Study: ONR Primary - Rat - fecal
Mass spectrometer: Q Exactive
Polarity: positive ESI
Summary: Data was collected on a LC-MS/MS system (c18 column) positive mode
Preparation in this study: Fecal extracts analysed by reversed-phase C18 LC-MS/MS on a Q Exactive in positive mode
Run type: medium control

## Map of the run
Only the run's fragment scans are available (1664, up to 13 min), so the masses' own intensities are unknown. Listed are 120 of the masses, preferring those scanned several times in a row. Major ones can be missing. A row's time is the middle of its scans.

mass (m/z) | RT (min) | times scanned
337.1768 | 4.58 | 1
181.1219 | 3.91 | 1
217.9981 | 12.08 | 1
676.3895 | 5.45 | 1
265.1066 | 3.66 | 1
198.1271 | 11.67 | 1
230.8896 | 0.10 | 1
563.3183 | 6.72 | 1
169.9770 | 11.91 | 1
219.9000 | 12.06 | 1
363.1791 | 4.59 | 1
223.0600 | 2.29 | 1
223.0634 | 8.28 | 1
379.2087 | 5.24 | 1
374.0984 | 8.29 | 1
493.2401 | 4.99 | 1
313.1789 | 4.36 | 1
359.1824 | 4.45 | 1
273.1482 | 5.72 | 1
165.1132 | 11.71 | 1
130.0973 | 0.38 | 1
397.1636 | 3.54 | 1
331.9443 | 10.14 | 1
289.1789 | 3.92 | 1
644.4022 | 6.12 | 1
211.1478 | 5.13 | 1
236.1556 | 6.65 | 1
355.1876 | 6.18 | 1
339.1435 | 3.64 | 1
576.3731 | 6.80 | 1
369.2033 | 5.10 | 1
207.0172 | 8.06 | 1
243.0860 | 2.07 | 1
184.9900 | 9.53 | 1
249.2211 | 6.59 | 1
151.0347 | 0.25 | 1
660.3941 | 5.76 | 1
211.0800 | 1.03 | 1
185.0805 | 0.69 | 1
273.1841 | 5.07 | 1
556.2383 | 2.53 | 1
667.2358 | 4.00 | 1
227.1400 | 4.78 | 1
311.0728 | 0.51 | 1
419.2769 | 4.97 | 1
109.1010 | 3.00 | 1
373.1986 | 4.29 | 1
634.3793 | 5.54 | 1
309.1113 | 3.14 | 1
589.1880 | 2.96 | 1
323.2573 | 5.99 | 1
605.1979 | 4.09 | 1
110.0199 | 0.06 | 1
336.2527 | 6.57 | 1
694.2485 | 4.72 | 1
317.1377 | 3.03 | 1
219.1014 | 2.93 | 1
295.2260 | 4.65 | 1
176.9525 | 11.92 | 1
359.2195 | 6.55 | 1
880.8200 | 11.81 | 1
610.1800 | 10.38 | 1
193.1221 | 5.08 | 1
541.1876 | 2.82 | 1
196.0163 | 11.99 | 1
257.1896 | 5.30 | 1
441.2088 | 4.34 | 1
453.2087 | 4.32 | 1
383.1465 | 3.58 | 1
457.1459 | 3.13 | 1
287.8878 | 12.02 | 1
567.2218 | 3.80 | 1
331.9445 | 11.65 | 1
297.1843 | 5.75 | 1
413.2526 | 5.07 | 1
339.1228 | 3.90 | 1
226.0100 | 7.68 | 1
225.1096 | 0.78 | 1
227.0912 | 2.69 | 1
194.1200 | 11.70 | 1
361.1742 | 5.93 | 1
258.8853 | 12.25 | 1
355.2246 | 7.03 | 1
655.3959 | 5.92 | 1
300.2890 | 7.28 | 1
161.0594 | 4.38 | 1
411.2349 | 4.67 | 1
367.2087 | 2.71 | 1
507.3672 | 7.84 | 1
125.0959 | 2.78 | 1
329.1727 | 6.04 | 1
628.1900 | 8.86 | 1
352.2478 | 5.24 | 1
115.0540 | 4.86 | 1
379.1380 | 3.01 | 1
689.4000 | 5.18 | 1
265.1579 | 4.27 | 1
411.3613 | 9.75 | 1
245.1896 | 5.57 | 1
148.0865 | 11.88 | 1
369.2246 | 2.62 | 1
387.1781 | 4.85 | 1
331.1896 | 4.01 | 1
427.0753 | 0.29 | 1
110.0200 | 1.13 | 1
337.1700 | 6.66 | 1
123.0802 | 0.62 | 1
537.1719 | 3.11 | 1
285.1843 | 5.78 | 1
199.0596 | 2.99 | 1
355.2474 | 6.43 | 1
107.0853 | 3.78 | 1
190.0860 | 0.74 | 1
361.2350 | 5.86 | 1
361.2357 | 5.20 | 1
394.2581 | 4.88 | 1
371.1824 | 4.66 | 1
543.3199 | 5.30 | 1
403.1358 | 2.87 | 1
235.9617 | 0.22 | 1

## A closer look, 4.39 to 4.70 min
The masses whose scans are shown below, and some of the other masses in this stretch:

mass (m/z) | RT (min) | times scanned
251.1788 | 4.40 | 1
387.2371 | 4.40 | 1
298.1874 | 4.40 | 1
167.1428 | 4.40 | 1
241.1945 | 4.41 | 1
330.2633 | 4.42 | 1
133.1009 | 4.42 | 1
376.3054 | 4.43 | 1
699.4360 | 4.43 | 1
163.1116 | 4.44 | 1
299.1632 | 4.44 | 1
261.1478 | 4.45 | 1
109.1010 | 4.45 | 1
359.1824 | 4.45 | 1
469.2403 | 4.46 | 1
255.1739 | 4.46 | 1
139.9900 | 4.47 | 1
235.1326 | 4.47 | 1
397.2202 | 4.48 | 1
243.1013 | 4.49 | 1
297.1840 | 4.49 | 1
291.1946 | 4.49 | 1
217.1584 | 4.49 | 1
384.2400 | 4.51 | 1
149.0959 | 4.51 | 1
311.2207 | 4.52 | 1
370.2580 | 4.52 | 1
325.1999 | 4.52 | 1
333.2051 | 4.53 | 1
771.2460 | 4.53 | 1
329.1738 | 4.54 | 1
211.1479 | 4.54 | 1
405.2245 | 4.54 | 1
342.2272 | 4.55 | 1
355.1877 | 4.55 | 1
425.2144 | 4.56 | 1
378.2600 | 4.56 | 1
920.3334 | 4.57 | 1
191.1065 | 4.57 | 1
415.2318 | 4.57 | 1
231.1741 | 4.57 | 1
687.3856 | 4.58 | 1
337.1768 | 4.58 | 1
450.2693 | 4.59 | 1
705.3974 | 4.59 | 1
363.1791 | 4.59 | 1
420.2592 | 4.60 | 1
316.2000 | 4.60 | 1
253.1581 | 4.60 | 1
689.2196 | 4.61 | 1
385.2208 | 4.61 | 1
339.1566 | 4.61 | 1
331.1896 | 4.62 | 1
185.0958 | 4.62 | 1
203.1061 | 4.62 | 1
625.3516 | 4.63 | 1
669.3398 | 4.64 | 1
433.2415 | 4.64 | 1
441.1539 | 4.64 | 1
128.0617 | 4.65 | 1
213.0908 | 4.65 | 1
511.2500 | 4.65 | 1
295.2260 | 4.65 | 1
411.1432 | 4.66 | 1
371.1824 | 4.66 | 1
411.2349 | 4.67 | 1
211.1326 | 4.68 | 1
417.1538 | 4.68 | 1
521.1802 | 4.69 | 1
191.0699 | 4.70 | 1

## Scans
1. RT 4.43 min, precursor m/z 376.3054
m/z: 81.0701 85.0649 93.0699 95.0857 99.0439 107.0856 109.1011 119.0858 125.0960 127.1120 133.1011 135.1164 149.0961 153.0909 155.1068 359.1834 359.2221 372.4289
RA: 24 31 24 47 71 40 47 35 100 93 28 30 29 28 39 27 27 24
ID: Best ion formula, uncertain: C20H42NO5+.
Fragment ions: m/z 155.1068 C9H15O2+; m/z 153.0909 C9H13O2+; m/z 149.0961 C10H13O+; m/z 135.1164 C10H15+; m/z 133.1011 C10H13+; m/z 127.1120 C8H15O+; m/z 125.0960 C8H13O+; m/z 119.0858 C9H11+; m/z 109.1011 C8H13+; m/z 107.0856 C8H11+; m/z 99.0439 C5H7O2+; m/z 95.0857 C7H11+; m/z 93.0699 C7H9+; m/z 85.0649 C5H9O+; m/z 81.0701 C6H9+

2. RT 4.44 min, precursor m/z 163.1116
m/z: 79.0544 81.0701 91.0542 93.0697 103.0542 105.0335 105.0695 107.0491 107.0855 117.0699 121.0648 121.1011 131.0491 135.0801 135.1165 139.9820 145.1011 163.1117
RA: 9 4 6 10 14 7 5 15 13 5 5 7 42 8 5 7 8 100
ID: The ion is C11H15O+.
Fragment ions: m/z 163.1117 precursor; m/z 145.1011 C11H13+ (loss of H2O); m/z 135.1165 C10H15+ (loss of CO); m/z 135.0801 C9H11O+ (loss of C2H4); m/z 121.1011 C9H13+ (loss of C2H2O); m/z 121.0648 C8H9O+ (loss of C3H6); m/z 117.0699 C9H9+ (loss of C2H6O); m/z 107.0855 C8H11+ (loss of C3H4O); m/z 107.0491 C7H7O+ (loss of C4H8); m/z 105.0695 C8H9+ (loss of C3H6O); m/z 105.0335 C7H5O+ (loss of C4H10); m/z 103.0542 C8H7+ (loss of C3H8O); m/z 93.0697 C7H9+ (loss of C4H6O); m/z 91.0542 C7H7+ (loss of C4H8O); m/z 81.0701 C6H9+ (loss of C5H6O); m/z 79.0544 C6H7+ (loss of C5H8O)
Structure candidates for C11H16O2 [M+H-H2O]+, most likely first: Dihydroactinidiolide, CC1(C)CCCC2(C)OC(=O)C=C12 (0.04); 3-hydroxy-3,7-dimethyl-2,3a,4,7a-tetrahydro-1H-inden-5-one, CC1=CC(=O)CC2C1CCC2(C)O (0.04); CCC(O)C=CC=CC=CC(C)=O (in silico) (0.03); other (0.89)

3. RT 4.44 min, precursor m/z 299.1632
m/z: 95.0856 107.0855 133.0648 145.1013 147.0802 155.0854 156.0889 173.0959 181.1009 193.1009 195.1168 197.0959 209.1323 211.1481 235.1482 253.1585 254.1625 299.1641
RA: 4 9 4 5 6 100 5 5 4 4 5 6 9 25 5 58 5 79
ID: The ion is C19H23O3+.
Fragment ions: m/z 299.1641 precursor; m/z 253.1585 C18H21O+ (loss of CH2O2); m/z 235.1482 C18H19+ (loss of CH2O2 + H2O); m/z 211.1481 C16H19+ (loss of C3H4O3); m/z 209.1323 C16H17+ (loss of C3H6O3); m/z 197.0959 C14H13O+; m/z 195.1168 C15H15+; m/z 173.0959 C12H13O+; m/z 155.0854 C12H11+; m/z 147.0802 C10H11O+; m/z 145.1013 C11H13+; m/z 133.0648 C9H9O+; m/z 107.0855 C8H11+; m/z 95.0856 C7H11+

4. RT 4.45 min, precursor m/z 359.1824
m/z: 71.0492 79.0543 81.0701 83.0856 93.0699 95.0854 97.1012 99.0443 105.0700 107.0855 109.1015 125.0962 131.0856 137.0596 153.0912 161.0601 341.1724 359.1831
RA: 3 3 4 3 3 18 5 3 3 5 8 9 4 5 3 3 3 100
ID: Best ion formula, uncertain: C19H28NaO5+.
Fragment ions: m/z 359.1831 precursor; m/z 341.1724 C19H26NaO4+ (loss of H2O); m/z 161.0601 C10H9O2+; m/z 153.0912 C9H13O2+; m/z 137.0596 C8H9O2+; m/z 131.0856 C10H11+; m/z 125.0962 C8H13O+; m/z 109.1015 C8H13+; m/z 107.0855 C8H11+; m/z 105.0700 C8H9+; m/z 99.0443 C5H7O2+; m/z 97.1012 C7H13+; m/z 95.0854 C7H11+; m/z 93.0699 C7H9+; m/z 83.0856 C6H11+; m/z 81.0701 C6H9+; m/z 79.0543 C6H7+; m/z 71.0492 C4H7O+

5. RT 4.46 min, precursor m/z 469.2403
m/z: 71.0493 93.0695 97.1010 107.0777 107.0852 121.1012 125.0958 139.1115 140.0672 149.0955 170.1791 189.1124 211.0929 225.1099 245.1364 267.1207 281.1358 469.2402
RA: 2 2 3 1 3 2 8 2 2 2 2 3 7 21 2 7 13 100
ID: Best ion formula, uncertain: C22H38NaO9+.
Fragment ions: m/z 469.2402 precursor; m/z 281.1358 C13H22NaO5+; m/z 267.1207 C12H20NaO5+; m/z 245.1364 C10H22NaO5+; m/z 225.1099 C10H18NaO4+; m/z 189.1124 C9H17O4+; m/z 149.0955 C10H13O+; m/z 139.1115 C9H15O+; m/z 125.0958 C8H13O+; m/z 121.1012 C9H13+; m/z 107.0852 C8H11+; m/z 97.1010 C7H13+; m/z 93.0695 C7H9+; m/z 71.0493 C4H7O+

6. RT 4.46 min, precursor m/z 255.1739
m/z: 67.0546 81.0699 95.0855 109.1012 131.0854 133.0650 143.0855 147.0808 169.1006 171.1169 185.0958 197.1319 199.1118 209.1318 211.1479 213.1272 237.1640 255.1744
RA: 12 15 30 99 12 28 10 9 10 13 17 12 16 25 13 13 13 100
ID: The ion is C18H23O+.
Fragment ions: m/z 255.1744 precursor; m/z 237.1640 C18H21+ (loss of H2O); m/z 213.1272 C15H17O+ (loss of C3H6); m/z 211.1479 C16H19+ (loss of C2H4O); m/z 209.1318 C16H17+ (loss of C2H6O); m/z 199.1118 C14H15O+ (loss of C4H8); m/z 197.1319 C15H17+ (loss of C3H6O); m/z 185.0958 C13H13O+ (loss of C5H10); m/z 171.1169 C13H15+ (loss of C5H8O); m/z 169.1006 C13H13+ (loss of C5H10O); m/z 147.0808 C10H11O+; m/z 143.0855 C11H11+; m/z 133.0650 C9H9O+; m/z 131.0854 C10H11+; m/z 109.1012 C8H13+; m/z 95.0855 C7H11+; m/z 81.0699 C6H9+; m/z 67.0546 C5H7+

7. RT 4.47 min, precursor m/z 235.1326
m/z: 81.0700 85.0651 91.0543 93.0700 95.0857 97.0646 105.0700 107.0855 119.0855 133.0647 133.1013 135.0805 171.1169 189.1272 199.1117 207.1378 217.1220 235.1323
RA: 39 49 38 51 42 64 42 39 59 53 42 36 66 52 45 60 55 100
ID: The ion is C14H19O3+.
Fragment ions: m/z 235.1323 precursor; m/z 217.1220 C14H17O2+ (loss of H2O); m/z 207.1378 C13H19O2+ (loss of CO); m/z 199.1117 C14H15O+ (loss of 2 H2O); m/z 189.1272 C13H17O+ (loss of CH2O2); m/z 171.1169 C13H15+ (loss of CH2O2 + H2O); m/z 135.0805 C9H11O+; m/z 133.1013 C10H13+; m/z 133.0647 C9H9O+; m/z 119.0855 C9H11+; m/z 107.0855 C8H11+; m/z 105.0700 C8H9+; m/z 97.0646 C6H9O+; m/z 95.0857 C7H11+; m/z 93.0700 C7H9+; m/z 91.0543 C7H7+; m/z 85.0651 C5H9O+; m/z 81.0700 C6H9+

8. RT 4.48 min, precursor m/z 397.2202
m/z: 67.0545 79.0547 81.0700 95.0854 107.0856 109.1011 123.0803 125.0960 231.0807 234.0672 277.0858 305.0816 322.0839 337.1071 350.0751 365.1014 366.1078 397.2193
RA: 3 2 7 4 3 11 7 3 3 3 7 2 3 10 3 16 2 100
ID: Fragments with one fitting formula: 125.0960 C8H13O+, 123.0803 C8H11O+, 109.1011 C8H13+, 107.0856 C8H11+, 95.0854 C7H11+, 81.0700 C6H9+, 79.0547 C6H7+, 67.0545 C5H7+.

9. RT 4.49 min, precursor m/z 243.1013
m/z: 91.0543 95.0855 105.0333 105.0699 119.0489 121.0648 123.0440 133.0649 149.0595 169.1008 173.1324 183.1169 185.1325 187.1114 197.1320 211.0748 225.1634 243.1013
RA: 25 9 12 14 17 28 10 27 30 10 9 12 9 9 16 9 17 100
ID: The ion is C15H15O3+.
Fragment ions: m/z 243.1013 precursor; m/z 211.0748 C14H11O2+ (loss of CH4O); m/z 187.1114 C13H15O+ (loss of C2O2); m/z 169.1008 C13H13+ (loss of C2H2O3); m/z 149.0595 C9H9O2+ (loss of C6H6O); m/z 133.0649 C9H9O+; m/z 123.0440 C7H7O2+; m/z 121.0648 C8H9O+; m/z 119.0489 C8H7O+; m/z 105.0699 C8H9+; m/z 105.0333 C7H5O+; m/z 95.0855 C7H11+; m/z 91.0543 C7H7+

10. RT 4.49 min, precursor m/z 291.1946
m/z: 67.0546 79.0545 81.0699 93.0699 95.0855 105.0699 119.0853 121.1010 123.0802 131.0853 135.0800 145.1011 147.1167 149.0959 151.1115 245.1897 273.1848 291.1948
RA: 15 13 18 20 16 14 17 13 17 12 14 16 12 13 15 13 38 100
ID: The ion is C18H27O3+.
Fragment ions: m/z 291.1948 precursor; m/z 273.1848 C18H25O2+ (loss of H2O); m/z 245.1897 C17H25O+ (loss of CH2O2); m/z 151.1115 C10H15O+; m/z 149.0959 C10H13O+; m/z 147.1167 C11H15+; m/z 145.1011 C11H13+; m/z 135.0800 C9H11O+; m/z 131.0853 C10H11+; m/z 123.0802 C8H11O+; m/z 121.1010 C9H13+; m/z 119.0853 C9H11+; m/z 105.0699 C8H9+; m/z 95.0855 C7H11+; m/z 93.0699 C7H9+; m/z 81.0699 C6H9+; m/z 79.0545 C6H7+; m/z 67.0546 C5H7+

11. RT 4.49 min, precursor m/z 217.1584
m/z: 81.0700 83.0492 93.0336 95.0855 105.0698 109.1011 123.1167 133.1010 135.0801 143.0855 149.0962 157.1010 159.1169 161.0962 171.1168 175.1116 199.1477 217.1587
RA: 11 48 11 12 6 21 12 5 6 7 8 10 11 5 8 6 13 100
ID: The ion is C15H21O+.
Fragment ions: m/z 217.1587 precursor; m/z 199.1477 C15H19+ (loss of H2O); m/z 175.1116 C12H15O+ (loss of C3H6); m/z 171.1168 C13H15+ (loss of C2H6O); m/z 161.0962 C11H13O+ (loss of C4H8); m/z 159.1169 C12H15+ (loss of C3H6O); m/z 157.1010 C12H13+ (loss of C3H8O); m/z 149.0962 C10H13O+ (loss of C5H8); m/z 143.0855 C11H11+ (loss of C4H10O); m/z 135.0801 C9H11O+ (loss of C6H10); m/z 133.1010 C10H13+ (loss of C5H8O); m/z 123.1167 C9H15+ (loss of C6H6O); m/z 109.1011 C8H13+; m/z 105.0698 C8H9+; m/z 95.0855 C7H11+; m/z 93.0336 C6H5O+; m/z 83.0492 C5H7O+; m/z 81.0700 C6H9+

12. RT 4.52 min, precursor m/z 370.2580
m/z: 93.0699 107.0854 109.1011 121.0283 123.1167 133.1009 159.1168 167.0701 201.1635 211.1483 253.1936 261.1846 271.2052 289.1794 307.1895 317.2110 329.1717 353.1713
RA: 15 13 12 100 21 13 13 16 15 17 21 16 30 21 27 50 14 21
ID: Likely formula C20H32O5 ([M+NH4]+, ion C20H36NO5+).
Fragment ions: m/z 317.2110 C20H29O3+ (loss of 2 H2O + NH3); m/z 307.1895 C18H27O4+; m/z 289.1794 C18H25O3+; m/z 271.2052 C19H27O+; m/z 261.1846 C17H25O2+; m/z 201.1635 C15H21+; m/z 167.0701 C9H11O3+; m/z 159.1168 C12H15+; m/z 133.1009 C10H13+; m/z 123.1167 C9H15+; m/z 121.0283 C7H5O2+; m/z 109.1011 C8H13+; m/z 107.0854 C8H11+; m/z 93.0699 C7H9+

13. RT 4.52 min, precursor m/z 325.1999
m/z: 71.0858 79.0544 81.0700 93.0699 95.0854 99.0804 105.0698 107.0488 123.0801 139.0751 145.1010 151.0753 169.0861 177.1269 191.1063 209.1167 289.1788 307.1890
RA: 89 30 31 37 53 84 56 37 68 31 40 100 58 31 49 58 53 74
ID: The ion is C18H29O5+.
Fragment ions: m/z 289.1788 C18H25O3+ (loss of 2 H2O); m/z 209.1167 C12H17O3+; m/z 191.1063 C12H15O2+; m/z 177.1269 C12H17O+; m/z 169.0861 C9H13O3+; m/z 151.0753 C9H11O2+; m/z 145.1010 C11H13+; m/z 139.0751 C8H11O2+; m/z 123.0801 C8H11O+; m/z 107.0488 C7H7O+; m/z 105.0698 C8H9+; m/z 99.0804 C6H11O+; m/z 95.0854 C7H11+; m/z 93.0699 C7H9+; m/z 81.0700 C6H9+; m/z 79.0544 C6H7+; m/z 71.0858 C5H11+

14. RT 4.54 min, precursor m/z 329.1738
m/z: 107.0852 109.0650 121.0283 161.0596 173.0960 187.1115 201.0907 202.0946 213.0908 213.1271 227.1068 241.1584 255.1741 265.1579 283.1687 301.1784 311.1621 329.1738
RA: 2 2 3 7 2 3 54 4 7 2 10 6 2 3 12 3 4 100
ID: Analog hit: 1,4a-dimethyl-9-oxo-7-propan-2-yl-3,4,10,10a-tetrahydro-2H-phenanthrene-1-carboxylic acid | CC(C)c1ccc2c(c1)C(=O)CC1C(C)(C(=O)O)CCCC21C | [M+H]+ | delta +13.9793 | +O -H2. So [M+H]+ of C20H24O4. Treat the relationship as a lead only.
Fragment ions: m/z 329.1738 precursor; m/z 283.1687 C19H23O2+ (loss of CH2O2); m/z 265.1579 C19H21O+ (loss of CH2O2 + H2O); m/z 255.1741 C18H23O+ (loss of C2H2O3); m/z 241.1584 C17H21O+ (loss of C3H4O3); m/z 227.1068 C15H15O2+; m/z 213.1271 C15H17O+; m/z 213.0908 C14H13O2+; m/z 201.0907 C13H13O2+; m/z 187.1115 C13H15O+; m/z 173.0960 C12H13O+; m/z 161.0596 C10H9O2+; m/z 107.0852 C8H11+

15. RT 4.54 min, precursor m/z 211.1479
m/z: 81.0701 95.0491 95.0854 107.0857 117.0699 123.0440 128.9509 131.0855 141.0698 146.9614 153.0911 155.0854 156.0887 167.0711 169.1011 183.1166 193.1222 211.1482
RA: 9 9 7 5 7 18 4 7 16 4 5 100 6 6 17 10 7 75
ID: The ion is C16H19+.
Fragment ions: m/z 211.1482 precursor; m/z 183.1166 C14H15+ (loss of C2H4); m/z 169.1011 C13H13+ (loss of C3H6); m/z 155.0854 C12H11+ (loss of C4H8); m/z 141.0698 C11H9+ (loss of C5H10); m/z 131.0855 C10H11+ (loss of C6H8); m/z 117.0699 C9H9+ (loss of C7H10); m/z 107.0857 C8H11+; m/z 95.0854 C7H11+; m/z 81.0701 C6H9+

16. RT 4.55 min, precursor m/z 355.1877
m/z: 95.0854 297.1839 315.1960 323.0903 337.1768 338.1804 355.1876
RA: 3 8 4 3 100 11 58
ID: Likely formula C20H28O4 ([M+Na]+, ion C20H28NaO4+).
Fragment ions: m/z 355.1876 precursor; m/z 337.1768 C20H26NaO3+ (loss of H2O); m/z 297.1839 C20H25O2+
Structure candidates for C20H28O4 [M+Na]+, most likely first: CC(C)(O)c1ccc2c(c1)C(O)CC1C(C)(C(=O)O)CCCC21C (0.08); Horminone, CC(C)C1=C(O)C2=C(C(=O)C1=O)C1(C)CCCC(C)(C)C1CC2O (0.06); Jatrointelone L from S.guyanensis, CC1CC2C(CCC3(C)OC3C3=C(C1=O)C(O)C(C)C3=O)C2(C)C (0.04); other (0.82)

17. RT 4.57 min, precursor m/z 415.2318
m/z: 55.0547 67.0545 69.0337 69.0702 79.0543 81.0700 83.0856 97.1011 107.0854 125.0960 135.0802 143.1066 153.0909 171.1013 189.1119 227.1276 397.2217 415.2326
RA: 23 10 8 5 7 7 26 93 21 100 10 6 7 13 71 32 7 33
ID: The ion is C21H35O8+.
Fragment ions: m/z 415.2326 precursor; m/z 397.2217 C21H33O7+ (loss of H2O); m/z 227.1276 C12H19O4+; m/z 189.1119 C9H17O4+; m/z 171.1013 C9H15O3+; m/z 153.0909 C9H13O2+; m/z 143.1066 C8H15O2+; m/z 135.0802 C9H11O+; m/z 125.0960 C8H13O+; m/z 107.0854 C8H11+; m/z 97.1011 C7H13+; m/z 83.0856 C6H11+; m/z 81.0700 C6H9+; m/z 79.0543 C6H7+; m/z 69.0702 C5H9+; m/z 69.0337 C4H5O+; m/z 67.0545 C5H7+; m/z 55.0547 C4H7+

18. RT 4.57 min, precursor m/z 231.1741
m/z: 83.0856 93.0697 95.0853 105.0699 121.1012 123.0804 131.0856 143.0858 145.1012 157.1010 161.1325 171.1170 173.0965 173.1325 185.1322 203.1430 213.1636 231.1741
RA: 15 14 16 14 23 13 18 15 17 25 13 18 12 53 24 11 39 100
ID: The ion is C16H23O+.
Fragment ions: m/z 231.1741 precursor; m/z 213.1636 C16H21+ (loss of H2O); m/z 203.1430 C14H19O+ (loss of C2H4); m/z 185.1322 C14H17+ (loss of C2H6O); m/z 173.1325 C13H17+ (loss of C3H6O); m/z 173.0965 C12H13O+ (loss of C4H10); m/z 171.1170 C13H15+ (loss of C3H8O); m/z 161.1325 C12H17+ (loss of C4H6O); m/z 157.1010 C12H13+ (loss of C4H10O); m/z 145.1012 C11H13+ (loss of C5H10O); m/z 143.0858 C11H11+ (loss of C5H12O); m/z 131.0856 C10H11+; m/z 123.0804 C8H11O+; m/z 121.1012 C9H13+; m/z 105.0699 C8H9+; m/z 95.0853 C7H11+; m/z 93.0697 C7H9+; m/z 83.0856 C6H11+

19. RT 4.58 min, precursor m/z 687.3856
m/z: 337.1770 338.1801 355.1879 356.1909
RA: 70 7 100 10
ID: Elutes with scan 16, and the two masses fit one molecule, C20H28O4, as [M+Na]+ there and [2M+Na]+ here. That would make the ion C40H56NaO8+.
Fragment ions: m/z 355.1879 C20H28NaO4+; m/z 337.1770 C20H26NaO3+

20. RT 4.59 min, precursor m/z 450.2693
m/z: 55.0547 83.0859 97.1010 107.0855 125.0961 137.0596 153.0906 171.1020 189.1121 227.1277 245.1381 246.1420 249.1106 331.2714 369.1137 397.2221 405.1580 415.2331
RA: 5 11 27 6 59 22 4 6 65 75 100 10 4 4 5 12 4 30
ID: Best ion formula, uncertain: C21H40NO9+.
Fragment ions: m/z 415.2331 C21H35O8+ (loss of H2O + NH3); m/z 397.2221 C21H33O7+ (loss of 2 H2O + NH3); m/z 245.1381 C12H21O5+; m/z 227.1277 C12H19O4+; m/z 189.1121 C9H17O4+; m/z 171.1020 C9H15O3+; m/z 153.0906 C9H13O2+; m/z 137.0596 C8H9O2+; m/z 125.0961 C8H13O+; m/z 107.0855 C8H11+; m/z 97.1010 C7H13+; m/z 83.0859 C6H11+; m/z 55.0547 C4H7+

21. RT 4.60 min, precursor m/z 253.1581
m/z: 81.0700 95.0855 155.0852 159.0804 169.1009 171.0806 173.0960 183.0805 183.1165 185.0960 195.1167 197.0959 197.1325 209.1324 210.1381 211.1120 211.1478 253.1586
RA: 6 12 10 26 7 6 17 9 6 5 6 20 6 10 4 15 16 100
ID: The ion is C18H21O+.
Fragment ions: m/z 253.1586 precursor; m/z 211.1478 C16H19+ (loss of C2H2O); m/z 211.1120 C15H15O+ (loss of C3H6); m/z 209.1324 C16H17+ (loss of C2H4O); m/z 197.1325 C15H17+ (loss of C3H4O); m/z 197.0959 C14H13O+ (loss of C4H8); m/z 195.1167 C15H15+ (loss of C3H6O); m/z 185.0960 C13H13O+ (loss of C5H8); m/z 183.1165 C14H15+ (loss of C4H6O); m/z 183.0805 C13H11O+ (loss of C5H10); m/z 173.0960 C12H13O+ (loss of C6H8); m/z 171.0806 C12H11O+ (loss of C6H10); m/z 169.1009 C13H13+ (loss of C5H8O); m/z 159.0804 C11H11O+ (loss of C7H10); m/z 155.0852 C12H11+ (loss of C6H10O); m/z 95.0855 C7H11+; m/z 81.0700 C6H9+

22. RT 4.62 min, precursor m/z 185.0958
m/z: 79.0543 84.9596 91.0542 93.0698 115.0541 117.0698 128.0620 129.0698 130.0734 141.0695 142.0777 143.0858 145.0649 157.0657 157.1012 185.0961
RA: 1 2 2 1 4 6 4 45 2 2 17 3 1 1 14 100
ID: The ion is C13H13O+.
Fragment ions: m/z 185.0961 precursor; m/z 157.1012 C12H13+ (loss of CO); m/z 143.0858 C11H11+ (loss of C2H2O); m/z 142.0777 C11H10+•; m/z 129.0698 C10H9+ (loss of C3H4O); m/z 117.0698 C9H9+ (loss of C4H4O); m/z 115.0541 C9H7+ (loss of C4H6O)

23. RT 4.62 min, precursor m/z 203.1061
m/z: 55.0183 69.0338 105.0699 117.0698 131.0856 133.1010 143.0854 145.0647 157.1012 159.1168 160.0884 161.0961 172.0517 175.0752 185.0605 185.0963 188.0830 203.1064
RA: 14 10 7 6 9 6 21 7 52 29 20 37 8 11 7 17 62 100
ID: The ion is C13H15O2+.
Fragment ions: m/z 203.1064 precursor; m/z 188.0830 C12H12O2+•; m/z 185.0963 C13H13O+ (loss of H2O); m/z 175.0752 C11H11O2+ (loss of C2H4); m/z 161.0961 C11H13O+ (loss of C2H2O); m/z 160.0884 C11H12O+•; m/z 159.1168 C12H15+ (loss of CO2); m/z 157.1012 C12H13+ (loss of CH2O2); m/z 145.0647 C10H9O+ (loss of C3H6O); m/z 143.0854 C11H11+ (loss of C2H4O2); m/z 133.1010 C10H13+ (loss of C3H2O2); m/z 131.0856 C10H11+ (loss of C3H4O2); m/z 117.0698 C9H9+ (loss of C4H6O2); m/z 105.0699 C8H9+ (loss of C5H6O2); m/z 69.0338 C4H5O+; m/z 55.0183 C3H3O+

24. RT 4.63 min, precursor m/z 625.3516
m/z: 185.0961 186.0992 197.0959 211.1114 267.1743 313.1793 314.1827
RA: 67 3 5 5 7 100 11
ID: The ion is C40H49O6+.
Fragment ions: m/z 313.1793 C20H25O3+; m/z 267.1743 C19H23O+; m/z 211.1114 C15H15O+; m/z 197.0959 C14H13O+; m/z 185.0961 C13H13O+

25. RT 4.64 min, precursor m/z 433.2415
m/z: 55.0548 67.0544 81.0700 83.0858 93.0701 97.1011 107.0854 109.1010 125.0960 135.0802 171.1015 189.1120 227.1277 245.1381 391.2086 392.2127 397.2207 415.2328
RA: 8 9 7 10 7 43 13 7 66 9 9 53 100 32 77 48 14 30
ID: The ion is C21H37O9+.
Fragment ions: m/z 415.2328 C21H35O8+ (loss of H2O); m/z 397.2207 C21H33O7+ (loss of 2 H2O); m/z 245.1381 C12H21O5+; m/z 227.1277 C12H19O4+; m/z 189.1120 C9H17O4+; m/z 171.1015 C9H15O3+; m/z 135.0802 C9H11O+; m/z 125.0960 C8H13O+; m/z 109.1010 C8H13+; m/z 107.0854 C8H11+; m/z 97.1011 C7H13+; m/z 93.0701 C7H9+; m/z 83.0858 C6H11+; m/z 81.0700 C6H9+; m/z 67.0544 C5H7+; m/z 55.0548 C4H7+

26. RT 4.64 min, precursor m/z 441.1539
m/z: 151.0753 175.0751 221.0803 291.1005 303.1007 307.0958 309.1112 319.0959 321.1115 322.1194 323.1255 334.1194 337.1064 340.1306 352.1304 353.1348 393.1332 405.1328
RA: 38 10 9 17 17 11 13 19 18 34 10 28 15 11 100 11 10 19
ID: Best formula C24H24O8 as [M+H]+; not identified further.
Fragment ions: m/z 405.1328 C24H21O6+ (loss of 2 H2O); m/z 393.1332 C23H21O6+ (loss of CH4O2); m/z 352.1304 C21H20O5+•; m/z 340.1306 C20H20O5+•; m/z 337.1064 C20H17O5+; m/z 334.1194 C21H18O4+•; m/z 322.1194 C20H18O4+•; m/z 321.1115 C20H17O4+; m/z 319.0959 C20H15O4+; m/z 309.1112 C19H17O4+; m/z 307.0958 C19H15O4+; m/z 303.1007 C20H15O3+; m/z 291.1005 C19H15O3+; m/z 221.0803 C12H13O4+; m/z 175.0751 C11H11O2+; m/z 151.0753 C9H11O2+

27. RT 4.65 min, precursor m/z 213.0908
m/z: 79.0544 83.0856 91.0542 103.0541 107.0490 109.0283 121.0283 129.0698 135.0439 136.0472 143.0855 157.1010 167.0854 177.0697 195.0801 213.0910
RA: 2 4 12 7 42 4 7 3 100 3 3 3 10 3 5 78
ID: The ion is C14H13O2+.
Fragment ions: m/z 213.0910 precursor; m/z 195.0801 C14H11O+ (loss of H2O); m/z 167.0854 C13H11+ (loss of CH2O2); m/z 135.0439 C8H7O2+ (loss of C6H6); m/z 121.0283 C7H5O2+ (loss of C7H8); m/z 107.0490 C7H7O+; m/z 103.0541 C8H7+; m/z 91.0542 C7H7+

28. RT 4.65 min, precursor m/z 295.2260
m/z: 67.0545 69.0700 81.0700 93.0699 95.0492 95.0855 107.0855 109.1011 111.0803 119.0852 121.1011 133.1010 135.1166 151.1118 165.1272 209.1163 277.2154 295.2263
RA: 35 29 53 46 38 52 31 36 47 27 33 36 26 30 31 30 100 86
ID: The ion is C18H31O3+.
Fragment ions: m/z 295.2263 precursor; m/z 277.2154 C18H29O2+ (loss of H2O); m/z 209.1163 C12H17O3+ (loss of C6H14); m/z 165.1272 C11H17O+; m/z 151.1118 C10H15O+; m/z 135.1166 C10H15+; m/z 133.1010 C10H13+; m/z 121.1011 C9H13+; m/z 119.0852 C9H11+; m/z 111.0803 C7H11O+; m/z 109.1011 C8H13+; m/z 107.0855 C8H11+; m/z 95.0855 C7H11+; m/z 95.0492 C6H7O+; m/z 93.0699 C7H9+; m/z 81.0700 C6H9+; m/z 69.0700 C5H9+; m/z 67.0545 C5H7+

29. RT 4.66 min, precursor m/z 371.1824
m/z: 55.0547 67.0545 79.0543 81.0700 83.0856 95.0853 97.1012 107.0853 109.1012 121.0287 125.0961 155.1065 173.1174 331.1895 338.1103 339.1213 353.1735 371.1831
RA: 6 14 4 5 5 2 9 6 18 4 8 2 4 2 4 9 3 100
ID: Likely formula C20H28O5 ([M+Na]+, ion C20H28NaO5+).
Fragment ions: m/z 371.1831 precursor; m/z 353.1735 C20H26NaO4+ (loss of H2O); m/z 331.1895 C20H27O4+ (loss of HNaO); m/z 173.1174 C9H17O3+; m/z 155.1065 C9H15O2+; m/z 125.0961 C8H13O+; m/z 121.0287 C7H5O2+; m/z 109.1012 C8H13+; m/z 107.0853 C8H11+; m/z 97.1012 C7H13+; m/z 95.0853 C7H11+; m/z 83.0856 C6H11+; m/z 81.0700 C6H9+; m/z 79.0543 C6H7+; m/z 67.0545 C5H7+; m/z 55.0547 C4H7+

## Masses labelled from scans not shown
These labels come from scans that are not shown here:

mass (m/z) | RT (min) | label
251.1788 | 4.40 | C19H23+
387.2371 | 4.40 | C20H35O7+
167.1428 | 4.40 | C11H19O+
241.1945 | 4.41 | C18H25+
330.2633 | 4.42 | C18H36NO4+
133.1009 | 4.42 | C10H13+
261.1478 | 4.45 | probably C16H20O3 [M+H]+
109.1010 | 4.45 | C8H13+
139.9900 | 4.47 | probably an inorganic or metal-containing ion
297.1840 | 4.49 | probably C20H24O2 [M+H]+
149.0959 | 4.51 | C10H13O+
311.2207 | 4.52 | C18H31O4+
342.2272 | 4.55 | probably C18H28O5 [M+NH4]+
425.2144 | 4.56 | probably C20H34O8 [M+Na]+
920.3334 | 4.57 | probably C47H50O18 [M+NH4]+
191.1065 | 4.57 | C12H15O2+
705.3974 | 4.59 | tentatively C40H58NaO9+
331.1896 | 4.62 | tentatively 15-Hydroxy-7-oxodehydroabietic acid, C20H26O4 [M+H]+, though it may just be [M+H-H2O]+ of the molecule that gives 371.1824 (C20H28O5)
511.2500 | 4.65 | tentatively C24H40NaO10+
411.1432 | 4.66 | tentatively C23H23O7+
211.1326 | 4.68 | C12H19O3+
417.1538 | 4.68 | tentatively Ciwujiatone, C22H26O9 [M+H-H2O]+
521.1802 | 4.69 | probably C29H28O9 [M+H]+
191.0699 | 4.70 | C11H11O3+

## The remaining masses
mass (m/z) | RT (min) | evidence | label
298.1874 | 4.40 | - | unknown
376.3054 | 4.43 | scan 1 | tentatively C20H42NO5+
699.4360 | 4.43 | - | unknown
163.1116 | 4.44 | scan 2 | C11H15O+
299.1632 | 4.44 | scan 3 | C19H23O3+
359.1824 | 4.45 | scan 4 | tentatively C19H28NaO5+
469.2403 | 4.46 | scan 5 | tentatively C22H38NaO9+
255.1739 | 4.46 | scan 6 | C18H23O+
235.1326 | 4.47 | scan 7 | C14H19O3+
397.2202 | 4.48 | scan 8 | unknown
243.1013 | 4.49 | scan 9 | C15H15O3+
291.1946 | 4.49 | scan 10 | C18H27O3+
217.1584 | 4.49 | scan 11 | C15H21O+
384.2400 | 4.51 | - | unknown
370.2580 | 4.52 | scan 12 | probably C20H32O5 [M+NH4]+
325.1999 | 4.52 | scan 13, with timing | probably [M+H]+ of the molecule that gives 342.2272 (C18H28O5)
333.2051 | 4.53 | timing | probably [M+H]+ of the molecule that gives 355.1877 (C20H28O4)
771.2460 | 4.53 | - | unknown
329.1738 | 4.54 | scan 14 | probably C20H24O4 [M+H]+
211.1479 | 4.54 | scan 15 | C16H19+
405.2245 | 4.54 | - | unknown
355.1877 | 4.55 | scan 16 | probably C20H28O4 [M+Na]+
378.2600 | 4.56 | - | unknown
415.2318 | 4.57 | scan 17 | C21H35O8+
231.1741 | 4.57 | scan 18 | C16H23O+
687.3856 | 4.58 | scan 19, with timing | probably [2M+Na]+ of the molecule that gives 355.1877 (C20H28O4)
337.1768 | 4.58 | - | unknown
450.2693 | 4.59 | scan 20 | tentatively C21H40NO9+
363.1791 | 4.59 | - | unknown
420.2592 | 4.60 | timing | probably [M+NH4]+ of the molecule that gives 425.2144 (C20H34O8)
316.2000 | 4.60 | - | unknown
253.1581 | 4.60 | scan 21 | C18H21O+
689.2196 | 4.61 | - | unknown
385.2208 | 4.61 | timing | probably [M+H-H2O]+ of the molecule that gives 425.2144 (C20H34O8)
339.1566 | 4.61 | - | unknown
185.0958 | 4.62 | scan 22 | C13H13O+
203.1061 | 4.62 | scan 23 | C13H15O2+
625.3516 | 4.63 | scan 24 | C40H49O6+
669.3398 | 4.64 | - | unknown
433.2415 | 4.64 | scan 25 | C21H37O9+
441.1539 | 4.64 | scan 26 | probably C24H24O8 [M+H]+
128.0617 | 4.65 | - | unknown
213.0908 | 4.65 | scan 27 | C14H13O2+
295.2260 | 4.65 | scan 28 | C18H31O3+
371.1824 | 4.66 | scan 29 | probably C20H28O5 [M+Na]+
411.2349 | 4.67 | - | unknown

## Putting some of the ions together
- At 4.55 min, 2 masses probably come from one molecule, C18H28O5: 342.2272 [M+NH4]+ and 325.1999 [M+H]+.
- At 4.55 min, 3 masses probably come from one molecule, C20H28O4: 355.1877 [M+Na]+, 333.2051 [M+H]+ and 687.3856 [2M+Na]+.
- At 4.56 min, 3 masses probably come from one molecule, C20H34O8: 425.2144 [M+Na]+, 420.2592 [M+NH4]+ and 385.2208 [M+H-H2O]+.